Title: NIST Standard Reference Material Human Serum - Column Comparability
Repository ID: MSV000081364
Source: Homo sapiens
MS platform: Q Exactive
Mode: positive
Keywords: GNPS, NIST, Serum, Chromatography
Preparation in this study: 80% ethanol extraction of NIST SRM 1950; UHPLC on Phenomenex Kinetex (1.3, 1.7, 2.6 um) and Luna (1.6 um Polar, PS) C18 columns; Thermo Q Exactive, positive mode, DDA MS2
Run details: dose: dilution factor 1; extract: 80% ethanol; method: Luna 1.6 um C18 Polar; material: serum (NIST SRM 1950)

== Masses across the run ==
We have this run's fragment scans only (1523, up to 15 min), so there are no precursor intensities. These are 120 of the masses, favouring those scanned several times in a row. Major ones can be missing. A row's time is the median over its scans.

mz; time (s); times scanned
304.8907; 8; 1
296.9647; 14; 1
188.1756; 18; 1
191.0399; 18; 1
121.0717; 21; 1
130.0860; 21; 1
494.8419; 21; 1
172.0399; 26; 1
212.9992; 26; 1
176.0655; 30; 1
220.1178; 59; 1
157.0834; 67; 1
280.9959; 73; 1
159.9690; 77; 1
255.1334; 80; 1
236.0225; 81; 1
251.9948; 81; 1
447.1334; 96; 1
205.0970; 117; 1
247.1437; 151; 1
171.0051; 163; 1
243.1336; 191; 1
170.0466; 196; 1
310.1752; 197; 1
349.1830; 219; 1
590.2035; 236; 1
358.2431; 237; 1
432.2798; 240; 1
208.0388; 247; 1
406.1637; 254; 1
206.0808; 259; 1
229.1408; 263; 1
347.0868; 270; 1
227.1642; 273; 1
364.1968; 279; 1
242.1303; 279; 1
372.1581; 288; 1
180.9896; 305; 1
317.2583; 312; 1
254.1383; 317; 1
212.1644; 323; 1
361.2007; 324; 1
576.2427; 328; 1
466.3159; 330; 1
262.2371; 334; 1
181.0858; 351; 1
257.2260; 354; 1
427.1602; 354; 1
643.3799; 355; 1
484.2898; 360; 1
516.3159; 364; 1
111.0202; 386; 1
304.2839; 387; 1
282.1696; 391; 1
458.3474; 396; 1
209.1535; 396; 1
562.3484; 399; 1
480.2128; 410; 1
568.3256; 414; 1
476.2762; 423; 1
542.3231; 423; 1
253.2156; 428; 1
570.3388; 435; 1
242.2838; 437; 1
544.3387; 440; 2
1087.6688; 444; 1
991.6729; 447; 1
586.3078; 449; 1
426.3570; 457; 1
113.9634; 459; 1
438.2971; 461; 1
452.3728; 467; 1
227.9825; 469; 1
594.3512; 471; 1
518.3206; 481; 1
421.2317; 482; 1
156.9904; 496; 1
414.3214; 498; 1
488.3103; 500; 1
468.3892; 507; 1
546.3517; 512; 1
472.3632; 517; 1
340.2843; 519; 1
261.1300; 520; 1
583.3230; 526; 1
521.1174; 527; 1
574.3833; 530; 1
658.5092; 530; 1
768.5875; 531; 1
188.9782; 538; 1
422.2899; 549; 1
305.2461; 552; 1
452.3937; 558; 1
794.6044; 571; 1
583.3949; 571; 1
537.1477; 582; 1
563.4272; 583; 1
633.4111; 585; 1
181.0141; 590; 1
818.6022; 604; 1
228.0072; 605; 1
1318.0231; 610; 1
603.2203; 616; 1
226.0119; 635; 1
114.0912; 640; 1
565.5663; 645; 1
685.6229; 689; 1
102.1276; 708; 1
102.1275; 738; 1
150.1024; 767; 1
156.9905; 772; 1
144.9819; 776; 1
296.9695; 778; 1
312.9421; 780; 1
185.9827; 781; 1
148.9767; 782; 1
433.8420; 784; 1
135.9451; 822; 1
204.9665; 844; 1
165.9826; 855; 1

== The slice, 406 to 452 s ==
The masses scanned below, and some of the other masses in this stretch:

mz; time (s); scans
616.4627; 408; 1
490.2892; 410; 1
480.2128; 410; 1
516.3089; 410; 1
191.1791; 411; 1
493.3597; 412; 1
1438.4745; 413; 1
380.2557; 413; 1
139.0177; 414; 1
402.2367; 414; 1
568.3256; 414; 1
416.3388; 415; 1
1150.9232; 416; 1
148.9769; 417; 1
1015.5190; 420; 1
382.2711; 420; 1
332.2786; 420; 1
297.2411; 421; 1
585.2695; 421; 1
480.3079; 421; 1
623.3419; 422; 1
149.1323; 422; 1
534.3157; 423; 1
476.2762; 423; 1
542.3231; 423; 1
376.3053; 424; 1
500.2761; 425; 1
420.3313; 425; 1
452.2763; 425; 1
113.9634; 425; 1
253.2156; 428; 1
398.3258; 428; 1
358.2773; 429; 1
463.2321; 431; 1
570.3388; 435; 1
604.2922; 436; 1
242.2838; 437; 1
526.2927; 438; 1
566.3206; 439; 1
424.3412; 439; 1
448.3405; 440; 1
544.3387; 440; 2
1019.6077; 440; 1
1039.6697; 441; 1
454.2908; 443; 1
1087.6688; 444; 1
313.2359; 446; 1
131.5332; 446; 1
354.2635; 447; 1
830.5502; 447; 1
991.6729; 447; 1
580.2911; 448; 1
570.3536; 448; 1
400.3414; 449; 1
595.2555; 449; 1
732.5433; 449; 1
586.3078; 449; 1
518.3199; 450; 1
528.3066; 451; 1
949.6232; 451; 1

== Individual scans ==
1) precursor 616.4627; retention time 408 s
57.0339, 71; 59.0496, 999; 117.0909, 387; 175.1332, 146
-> [M+NH4]+ of C30H62O11, probably PPG (10), CC(O)COC(C)COC(C)COC(C)COC(C)COC(C)COC(C)COC(C)COC(C)COC(C)CO.
Peak assignments: 57.0339 C3H5O+; 59.0496 C3H7O+; 117.0909 C6H13O2+; 175.1332 C9H19O3+
Possible structures for C30H62O11 [M+NH4]+ (probability): PPG (10), CC(O)COC(C)COC(C)COC(C)COC(C)COC(C)COC(C)COC(C)COC(C)COC(C)CO 0.81; CC(O)COC(C)COC(C)COC(C)COC(C)COCC(C)OCC(C)OCC(C)OCC(C)OCC(C)O 0.06; none of these 0.13

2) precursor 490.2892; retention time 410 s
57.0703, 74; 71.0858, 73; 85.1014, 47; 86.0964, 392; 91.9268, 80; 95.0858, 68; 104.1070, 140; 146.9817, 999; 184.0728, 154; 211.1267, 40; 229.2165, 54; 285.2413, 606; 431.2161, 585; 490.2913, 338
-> Tentatively the lipid LPC 14:0 (C22H46NO7P, [M+Na]+).
Peak assignments: 57.0703 C4H9+; 71.0858 C5H11+; 85.1014 C6H13+; 86.0964 C5H12N+; 95.0858 C7H11+; 104.1070 C5H14NO+; 146.9817 C2H5NaO4P+; 229.2165 C14H29O2+; 285.2413 C17H33O3+; 431.2161 C19H37NaO7P+ (loss of C3H9N); 490.2913 C22H46NNaO7P+ precursor

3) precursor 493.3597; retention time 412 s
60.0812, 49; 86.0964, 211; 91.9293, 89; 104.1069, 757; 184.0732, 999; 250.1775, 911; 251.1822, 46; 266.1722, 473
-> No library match. Candidate ion formulas, none certain: C26H50N2NaO5+ 0.08. Small ions: 104.1069 C5H14NO+, 86.0964 C5H12N+.

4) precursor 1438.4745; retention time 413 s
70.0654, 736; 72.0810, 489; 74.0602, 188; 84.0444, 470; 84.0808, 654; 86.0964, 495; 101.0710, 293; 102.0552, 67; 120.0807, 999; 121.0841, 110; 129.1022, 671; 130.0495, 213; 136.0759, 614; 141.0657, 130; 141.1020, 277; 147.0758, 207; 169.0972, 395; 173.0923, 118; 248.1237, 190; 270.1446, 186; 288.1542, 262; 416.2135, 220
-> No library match. No confident formula. Small ions: 173.0923 C7H13N2O3+, 169.0972 C8H13N2O2+, 147.0758 C5H11N2O3+, 141.1020 C7H13N2O+, 141.0657 C6H9N2O2+, 136.0759 C8H10NO+, 130.0495 C5H8NO3+, 129.1022 C6H13N2O+, 120.0807 C8H10N+, 102.0552 C4H8NO2+, 101.0710 C4H9N2O+, 86.0964 C5H12N+, 84.0808 C5H10N+, 84.0444 C4H6NO+, 74.0602 C3H8NO+, 72.0810 C4H10N+, 70.0654 C4H8N+.

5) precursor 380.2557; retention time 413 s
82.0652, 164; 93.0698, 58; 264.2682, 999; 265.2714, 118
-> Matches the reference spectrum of SPBP 18:1;O2: C18H38NO5P, ion [M+H]+. The places of the oxygens and of any double bond are not determined.
Peak assignments: 82.0652 C5H8N+; 93.0698 C7H9+

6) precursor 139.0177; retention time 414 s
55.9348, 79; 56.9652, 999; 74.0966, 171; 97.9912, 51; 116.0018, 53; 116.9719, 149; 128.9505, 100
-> Reads as inorganic or metal-containing ion.

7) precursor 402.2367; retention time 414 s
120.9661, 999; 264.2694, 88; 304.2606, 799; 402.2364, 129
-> Comes out with scan 5, and the two masses fit one molecule, C18H38NO5P, as [M+H]+ there and [M+Na]+ here. So this ion is probably C18H38NNaO5P+.

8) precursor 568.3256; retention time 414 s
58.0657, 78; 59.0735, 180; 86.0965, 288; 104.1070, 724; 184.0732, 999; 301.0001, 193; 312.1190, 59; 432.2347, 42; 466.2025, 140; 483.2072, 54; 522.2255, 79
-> Tentatively the lipid PC 18:1;O2 (C26H50NO10P, [M+H]+).
Peak assignments: 58.0657 C3H8N+; 86.0965 C5H12N+; 104.1070 C5H14NO+; 184.0732 C5H15NO4P+; 432.2347 C17H39NO9P+ (loss of C9H12O)

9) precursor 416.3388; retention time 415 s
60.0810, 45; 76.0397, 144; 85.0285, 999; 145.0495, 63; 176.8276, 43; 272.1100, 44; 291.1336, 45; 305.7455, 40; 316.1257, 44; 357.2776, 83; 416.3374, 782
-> Tentatively the lipid CAR 16:0;O (C23H45NO5, [M+H]+).
Peak assignments: 60.0810 C3H10N+; 76.0397 C2H6NO2+; 85.0285 C4H5O2+; 145.0495 C6H9O4+; 416.3374 C23H46NO5+ precursor

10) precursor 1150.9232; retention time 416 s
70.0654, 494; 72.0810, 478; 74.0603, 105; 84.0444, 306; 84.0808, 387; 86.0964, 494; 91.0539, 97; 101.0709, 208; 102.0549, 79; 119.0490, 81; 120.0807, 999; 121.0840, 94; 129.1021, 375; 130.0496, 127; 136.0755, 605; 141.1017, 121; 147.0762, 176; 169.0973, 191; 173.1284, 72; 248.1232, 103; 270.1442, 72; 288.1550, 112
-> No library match. No confident formula. Small ions: 173.1284 C8H17N2O2+, 169.0973 C8H13N2O2+, 147.0762 C5H11N2O3+, 136.0755 C8H10NO+, 130.0496 C5H8NO3+, 129.1021 C6H13N2O+, 120.0807 C8H10N+, 102.0549 C4H8NO2+, 101.0709 C4H9N2O+, 91.0539 C7H7+, 86.0964 C5H12N+, 84.0808 C5H10N+, 84.0444 C4H6NO+, 74.0603 C3H8NO+, 72.0810 C4H10N+, 70.0654 C4H8N+.

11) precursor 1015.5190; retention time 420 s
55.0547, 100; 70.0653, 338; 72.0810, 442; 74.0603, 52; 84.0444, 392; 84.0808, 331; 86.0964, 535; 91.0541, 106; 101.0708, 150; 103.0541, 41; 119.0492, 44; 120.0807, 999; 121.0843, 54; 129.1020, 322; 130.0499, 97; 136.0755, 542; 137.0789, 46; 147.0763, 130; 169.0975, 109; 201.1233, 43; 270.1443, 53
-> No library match. No confident formula. Small ions: 169.0975 C8H13N2O2+, 147.0763 C5H11N2O3+, 136.0755 C8H10NO+, 130.0499 C5H8NO3+, 129.1020 C6H13N2O+, 120.0807 C8H10N+, 101.0708 C4H9N2O+, 91.0541 C7H7+, 86.0964 C5H12N+, 84.0808 C5H10N+, 84.0444 C4H6NO+, 74.0603 C3H8NO+, 72.0810 C4H10N+, 70.0653 C4H8N+, 55.0547 C4H7+.

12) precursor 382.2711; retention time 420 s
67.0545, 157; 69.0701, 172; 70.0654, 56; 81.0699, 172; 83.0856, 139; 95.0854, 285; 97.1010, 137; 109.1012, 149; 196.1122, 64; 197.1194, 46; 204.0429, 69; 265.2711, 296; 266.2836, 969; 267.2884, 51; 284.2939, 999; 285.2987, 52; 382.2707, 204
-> Probably SPBP 18:0;O2, C18H40NO5P, as [M+H]+.
Peak assignments: 67.0545 C5H7+; 69.0701 C5H9+; 70.0654 C4H8N+; 81.0699 C6H9+; 83.0856 C6H11+; 95.0854 C7H11+; 97.1010 C7H13+; 109.1012 C8H13+; 284.2939 C18H38NO+ (loss of H3PO4); 382.2707 C18H41NO5P+ precursor

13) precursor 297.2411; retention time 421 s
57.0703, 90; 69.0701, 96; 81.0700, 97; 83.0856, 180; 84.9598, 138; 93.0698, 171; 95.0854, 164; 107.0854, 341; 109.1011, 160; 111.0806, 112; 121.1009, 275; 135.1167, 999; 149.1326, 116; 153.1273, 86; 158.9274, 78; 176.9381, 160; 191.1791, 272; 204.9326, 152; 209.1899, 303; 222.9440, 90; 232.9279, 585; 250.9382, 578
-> Tentative composition C18H33O3+.
Peak assignments: 57.0703 C4H9+; 69.0701 C5H9+; 81.0700 C6H9+; 83.0856 C6H11+; 93.0698 C7H9+; 95.0854 C7H11+; 107.0854 C8H11+ (loss of C10H22O3); 109.1011 C8H13+ (loss of C10H20O3); 111.0806 C7H11O+ (loss of C11H22O2); 121.1009 C9H13+ (loss of C9H20O3); 135.1167 C10H15+ (loss of C8H18O3); 149.1326 C11H17+ (loss of C7H16O3); 153.1273 C10H17O+ (loss of C8H16O2); 191.1791 C14H23+ (loss of C4H10O3); 209.1899 C14H25O+ (loss of C4H8O2)

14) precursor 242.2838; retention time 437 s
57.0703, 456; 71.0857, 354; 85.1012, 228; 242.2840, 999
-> Composition C16H36N+; not identified further.
Peak assignments: 57.0703 C4H9+ (loss of C12H27N); 71.0857 C5H11+ (loss of C11H25N); 85.1012 C6H13+ (loss of C10H23N); 242.2840 C16H36N+ precursor

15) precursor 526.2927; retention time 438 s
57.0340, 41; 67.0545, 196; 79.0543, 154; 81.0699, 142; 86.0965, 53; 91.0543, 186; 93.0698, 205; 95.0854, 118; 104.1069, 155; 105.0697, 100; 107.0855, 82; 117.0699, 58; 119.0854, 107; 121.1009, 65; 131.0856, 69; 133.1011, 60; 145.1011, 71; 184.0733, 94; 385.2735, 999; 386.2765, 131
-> Composition C27H45NO7P+; not identified further.
Peak assignments: 57.0340 C3H5O+; 67.0545 C5H7+; 79.0543 C6H7+; 81.0699 C6H9+; 86.0965 C5H12N+; 91.0543 C7H7+; 93.0698 C7H9+; 95.0854 C7H11+; 104.1069 C5H14NO+; 105.0697 C8H9+; 107.0855 C8H11+; 117.0699 C9H9+; 119.0854 C9H11+; 121.1009 C9H13+; 131.0856 C10H11+; 133.1011 C10H13+; 145.1011 C11H13+; 184.0733 C5H15NO4P+; 385.2735 C25H37O3+ (loss of C2H8NO4P)

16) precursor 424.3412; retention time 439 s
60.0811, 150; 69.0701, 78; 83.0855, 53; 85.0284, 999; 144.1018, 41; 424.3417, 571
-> Composition C25H46NO4+; not identified further.
Peak assignments: 60.0811 C3H10N+; 69.0701 C5H9+; 83.0855 C6H11+; 85.0284 C4H5O2+; 144.1018 C7H14NO2+; 424.3417 C25H46NO4+ precursor

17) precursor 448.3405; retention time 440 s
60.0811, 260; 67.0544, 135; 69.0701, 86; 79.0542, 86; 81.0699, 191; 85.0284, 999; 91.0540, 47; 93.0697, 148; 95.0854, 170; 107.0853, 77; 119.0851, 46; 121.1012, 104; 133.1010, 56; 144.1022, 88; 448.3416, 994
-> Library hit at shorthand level: CAR 20:4 | C27H45NO4 | [M+H]+. Double-bond position and branching are not determined.
Peak assignments: 60.0811 C3H10N+; 67.0544 C5H7+; 69.0701 C5H9+; 79.0542 C6H7+; 81.0699 C6H9+; 85.0284 C4H5O2+; 91.0540 C7H7+; 93.0697 C7H9+; 95.0854 C7H11+; 107.0853 C8H11+; 119.0851 C9H11+; 121.1012 C9H13+; 133.1010 C10H13+; 144.1022 C7H14NO2+; 448.3416 C27H46NO4+ precursor

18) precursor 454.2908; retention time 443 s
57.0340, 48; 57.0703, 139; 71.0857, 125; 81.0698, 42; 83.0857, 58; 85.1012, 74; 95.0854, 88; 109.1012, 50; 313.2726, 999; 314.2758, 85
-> Fragments are those of a lysophosphatidylethanolamine. Mass fits LPE 16:0, C21H44NO7P, as [M+H]+.
Peak assignments: 57.0340 C3H5O+; 57.0703 C4H9+; 71.0857 C5H11+; 81.0698 C6H9+; 83.0857 C6H11+; 85.1012 C6H13+; 95.0854 C7H11+; 109.1012 C8H13+; 313.2726 C19H37O3+ (loss of C2H8NO4P)

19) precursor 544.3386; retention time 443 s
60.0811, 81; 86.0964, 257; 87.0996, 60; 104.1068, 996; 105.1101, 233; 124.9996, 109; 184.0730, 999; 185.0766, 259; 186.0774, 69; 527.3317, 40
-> LPC 20:4, C28H50NO7P, [M+H]+; lysophosphatidylcholine by its class-specific fragments. The chain is known only by its carbons and double bonds.
Peak assignments: 60.0811 C3H10N+; 86.0964 C5H12N+; 104.1068 C5H14NO+; 124.9996 C2H6O4P+; 184.0730 C5H15NO4P+

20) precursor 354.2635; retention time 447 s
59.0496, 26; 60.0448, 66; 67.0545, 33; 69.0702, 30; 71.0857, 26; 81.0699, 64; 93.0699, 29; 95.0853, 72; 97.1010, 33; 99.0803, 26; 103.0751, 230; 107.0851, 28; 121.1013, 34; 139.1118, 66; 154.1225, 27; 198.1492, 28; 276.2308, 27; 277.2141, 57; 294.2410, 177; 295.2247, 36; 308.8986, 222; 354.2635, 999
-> Composition C20H36NO4+; not identified further.
Peak assignments: 59.0496 C3H7O+; 60.0448 C2H6NO+; 67.0545 C5H7+; 69.0702 C5H9+; 71.0857 C5H11+; 81.0699 C6H9+; 93.0699 C7H9+; 95.0853 C7H11+; 97.1010 C7H13+; 99.0803 C6H11O+; 103.0751 C5H11O2+; 107.0851 C8H11+; 121.1013 C9H13+; 139.1118 C9H15O+; 154.1225 C9H16NO+; 198.1492 C11H20NO2+ (loss of C9H16O2); 276.2308 C18H30NO+ (loss of C2H6O3); 354.2635 C20H36NO4+ precursor

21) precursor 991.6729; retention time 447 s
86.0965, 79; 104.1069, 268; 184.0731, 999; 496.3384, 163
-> Composition C48H101N2O14P2+; not identified further.
Peak assignments: 86.0965 C5H12N+; 104.1069 C5H14NO+; 184.0731 C5H15NO4P+; 496.3384 C24H51NO7P+

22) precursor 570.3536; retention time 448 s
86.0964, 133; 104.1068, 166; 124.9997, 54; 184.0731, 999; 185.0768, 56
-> [M+H]+ of LPC 22:5, C30H52NO7P (rule-based lipid annotation). The chain is known only by its carbons and double bonds.
Peak assignments: 86.0964 C5H12N+; 104.1068 C5H14NO+; 124.9997 C2H6O4P+; 184.0731 C5H15NO4P+

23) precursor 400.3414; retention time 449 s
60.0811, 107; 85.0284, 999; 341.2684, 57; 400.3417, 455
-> Composition C23H46NO4+; not identified further.
Peak assignments: 60.0811 C3H10N+; 85.0284 C4H5O2+; 341.2684 C20H37O4+ (loss of C3H9N); 400.3417 C23H46NO4+ precursor

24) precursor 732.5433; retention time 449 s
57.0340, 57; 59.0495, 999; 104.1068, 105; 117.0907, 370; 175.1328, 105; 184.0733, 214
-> C36H74O13, seen as [M+NH4]+; assigned to PPG (12), CC(O)COC(C)COC(C)COC(C)COC(C)COC(C)COC(C)COC(C)COC(C)COC(C)COC(C)COC(C)CO.
Peak assignments: 57.0340 C3H5O+; 59.0495 C3H7O+; 117.0907 C6H13O2+; 175.1328 C9H19O3+
Possible structures for C36H74O13 [M+NH4]+ (probability): PPG (12), CC(O)COC(C)COC(C)COC(C)COC(C)COC(C)COC(C)COC(C)COC(C)COC(C)COC(C)COC(C)CO 0.92; none of these 0.08

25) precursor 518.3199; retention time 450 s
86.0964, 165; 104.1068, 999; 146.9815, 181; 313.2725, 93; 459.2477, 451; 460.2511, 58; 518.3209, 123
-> LPC 16:0, C24H50NO7P, [M+Na]+ (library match).
Peak assignments: 86.0964 C5H12N+; 104.1068 C5H14NO+; 146.9815 C2H5NaO4P+; 313.2725 C19H37O3+; 459.2477 C21H41NaO7P+ (loss of C3H9N); 518.3209 C24H50NNaO7P+ precursor

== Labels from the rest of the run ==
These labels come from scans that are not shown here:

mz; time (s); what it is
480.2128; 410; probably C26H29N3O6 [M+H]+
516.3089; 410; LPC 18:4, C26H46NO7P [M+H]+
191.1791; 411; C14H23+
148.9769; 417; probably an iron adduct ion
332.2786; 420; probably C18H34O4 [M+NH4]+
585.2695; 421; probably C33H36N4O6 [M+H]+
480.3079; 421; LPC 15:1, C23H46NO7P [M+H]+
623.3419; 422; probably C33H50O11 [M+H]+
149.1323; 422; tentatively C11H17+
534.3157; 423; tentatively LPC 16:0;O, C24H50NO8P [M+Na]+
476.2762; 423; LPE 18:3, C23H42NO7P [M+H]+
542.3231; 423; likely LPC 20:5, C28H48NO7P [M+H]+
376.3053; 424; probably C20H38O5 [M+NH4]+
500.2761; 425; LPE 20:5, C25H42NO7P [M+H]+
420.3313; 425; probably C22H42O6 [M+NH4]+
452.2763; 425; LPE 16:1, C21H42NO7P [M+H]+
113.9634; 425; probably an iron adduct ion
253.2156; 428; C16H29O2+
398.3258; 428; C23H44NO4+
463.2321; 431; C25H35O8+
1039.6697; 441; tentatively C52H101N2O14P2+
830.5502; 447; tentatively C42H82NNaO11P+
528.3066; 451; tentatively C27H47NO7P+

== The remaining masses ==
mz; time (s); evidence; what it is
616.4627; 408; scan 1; likely PPG (10), C30H62O11 [M+NH4]+, usually a lab contaminant
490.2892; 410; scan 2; tentatively LPC 14:0, C22H46NO7P [M+Na]+
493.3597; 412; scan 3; unlabelled
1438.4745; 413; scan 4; unlabelled
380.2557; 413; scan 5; putatively SPBP 18:1;O2, C18H38NO5P [M+H]+
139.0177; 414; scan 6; probably an inorganic or metal-containing ion
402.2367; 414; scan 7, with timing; probably [M+Na]+ of the molecule that gives 380.2557 (putatively SPBP 18:1;O2)
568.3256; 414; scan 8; tentatively PC 18:1;O2, C26H50NO10P [M+H]+
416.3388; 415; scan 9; tentatively CAR 16:0;O, C23H45NO5 [M+H]+
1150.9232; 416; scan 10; unlabelled
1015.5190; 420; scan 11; unlabelled
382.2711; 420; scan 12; likely SPBP 18:0;O2, C18H40NO5P [M+H]+
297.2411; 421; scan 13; tentatively C18H33O3+
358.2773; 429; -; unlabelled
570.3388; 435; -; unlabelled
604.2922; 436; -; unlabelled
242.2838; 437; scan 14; C16H36N+
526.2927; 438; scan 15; C27H45NO7P+
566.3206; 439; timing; probably [M+Na]+ of the molecule that gives 544.3387 (LPC 20:4)
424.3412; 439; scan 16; C25H46NO4+
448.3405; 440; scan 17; putatively CAR 20:4, C27H45NO4 [M+H]+
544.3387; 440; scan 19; LPC 20:4, C28H50NO7P [M+H]+
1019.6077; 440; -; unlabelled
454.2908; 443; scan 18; LPE 16:0, C21H44NO7P [M+H]+
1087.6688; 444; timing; probably [2M+H]+ of the molecule that gives 544.3387 (LPC 20:4)
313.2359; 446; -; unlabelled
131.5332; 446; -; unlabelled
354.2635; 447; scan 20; C20H36NO4+
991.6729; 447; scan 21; C48H101N2O14P2+
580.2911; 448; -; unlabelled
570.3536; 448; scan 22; LPC 22:5, C30H52NO7P [M+H]+
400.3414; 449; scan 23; C23H46NO4+
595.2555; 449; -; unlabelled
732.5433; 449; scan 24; PPG (12), C36H74O13 [M+NH4]+, usually a lab contaminant
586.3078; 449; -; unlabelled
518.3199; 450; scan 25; putatively LPC 16:0, C24H50NO7P [M+Na]+
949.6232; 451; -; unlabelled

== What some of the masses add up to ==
- At 413 s, 2 masses probably come from one molecule, putatively SPBP 18:1;O2 (C18H38NO5P): 380.2557 [M+H]+ and 402.2367 [M+Na]+.
- At 440 s, 3 masses probably come from one molecule, LPC 20:4 (C28H50NO7P): 544.3387 [M+H]+, 566.3206 [M+Na]+ and 1087.6688 [2M+H]+.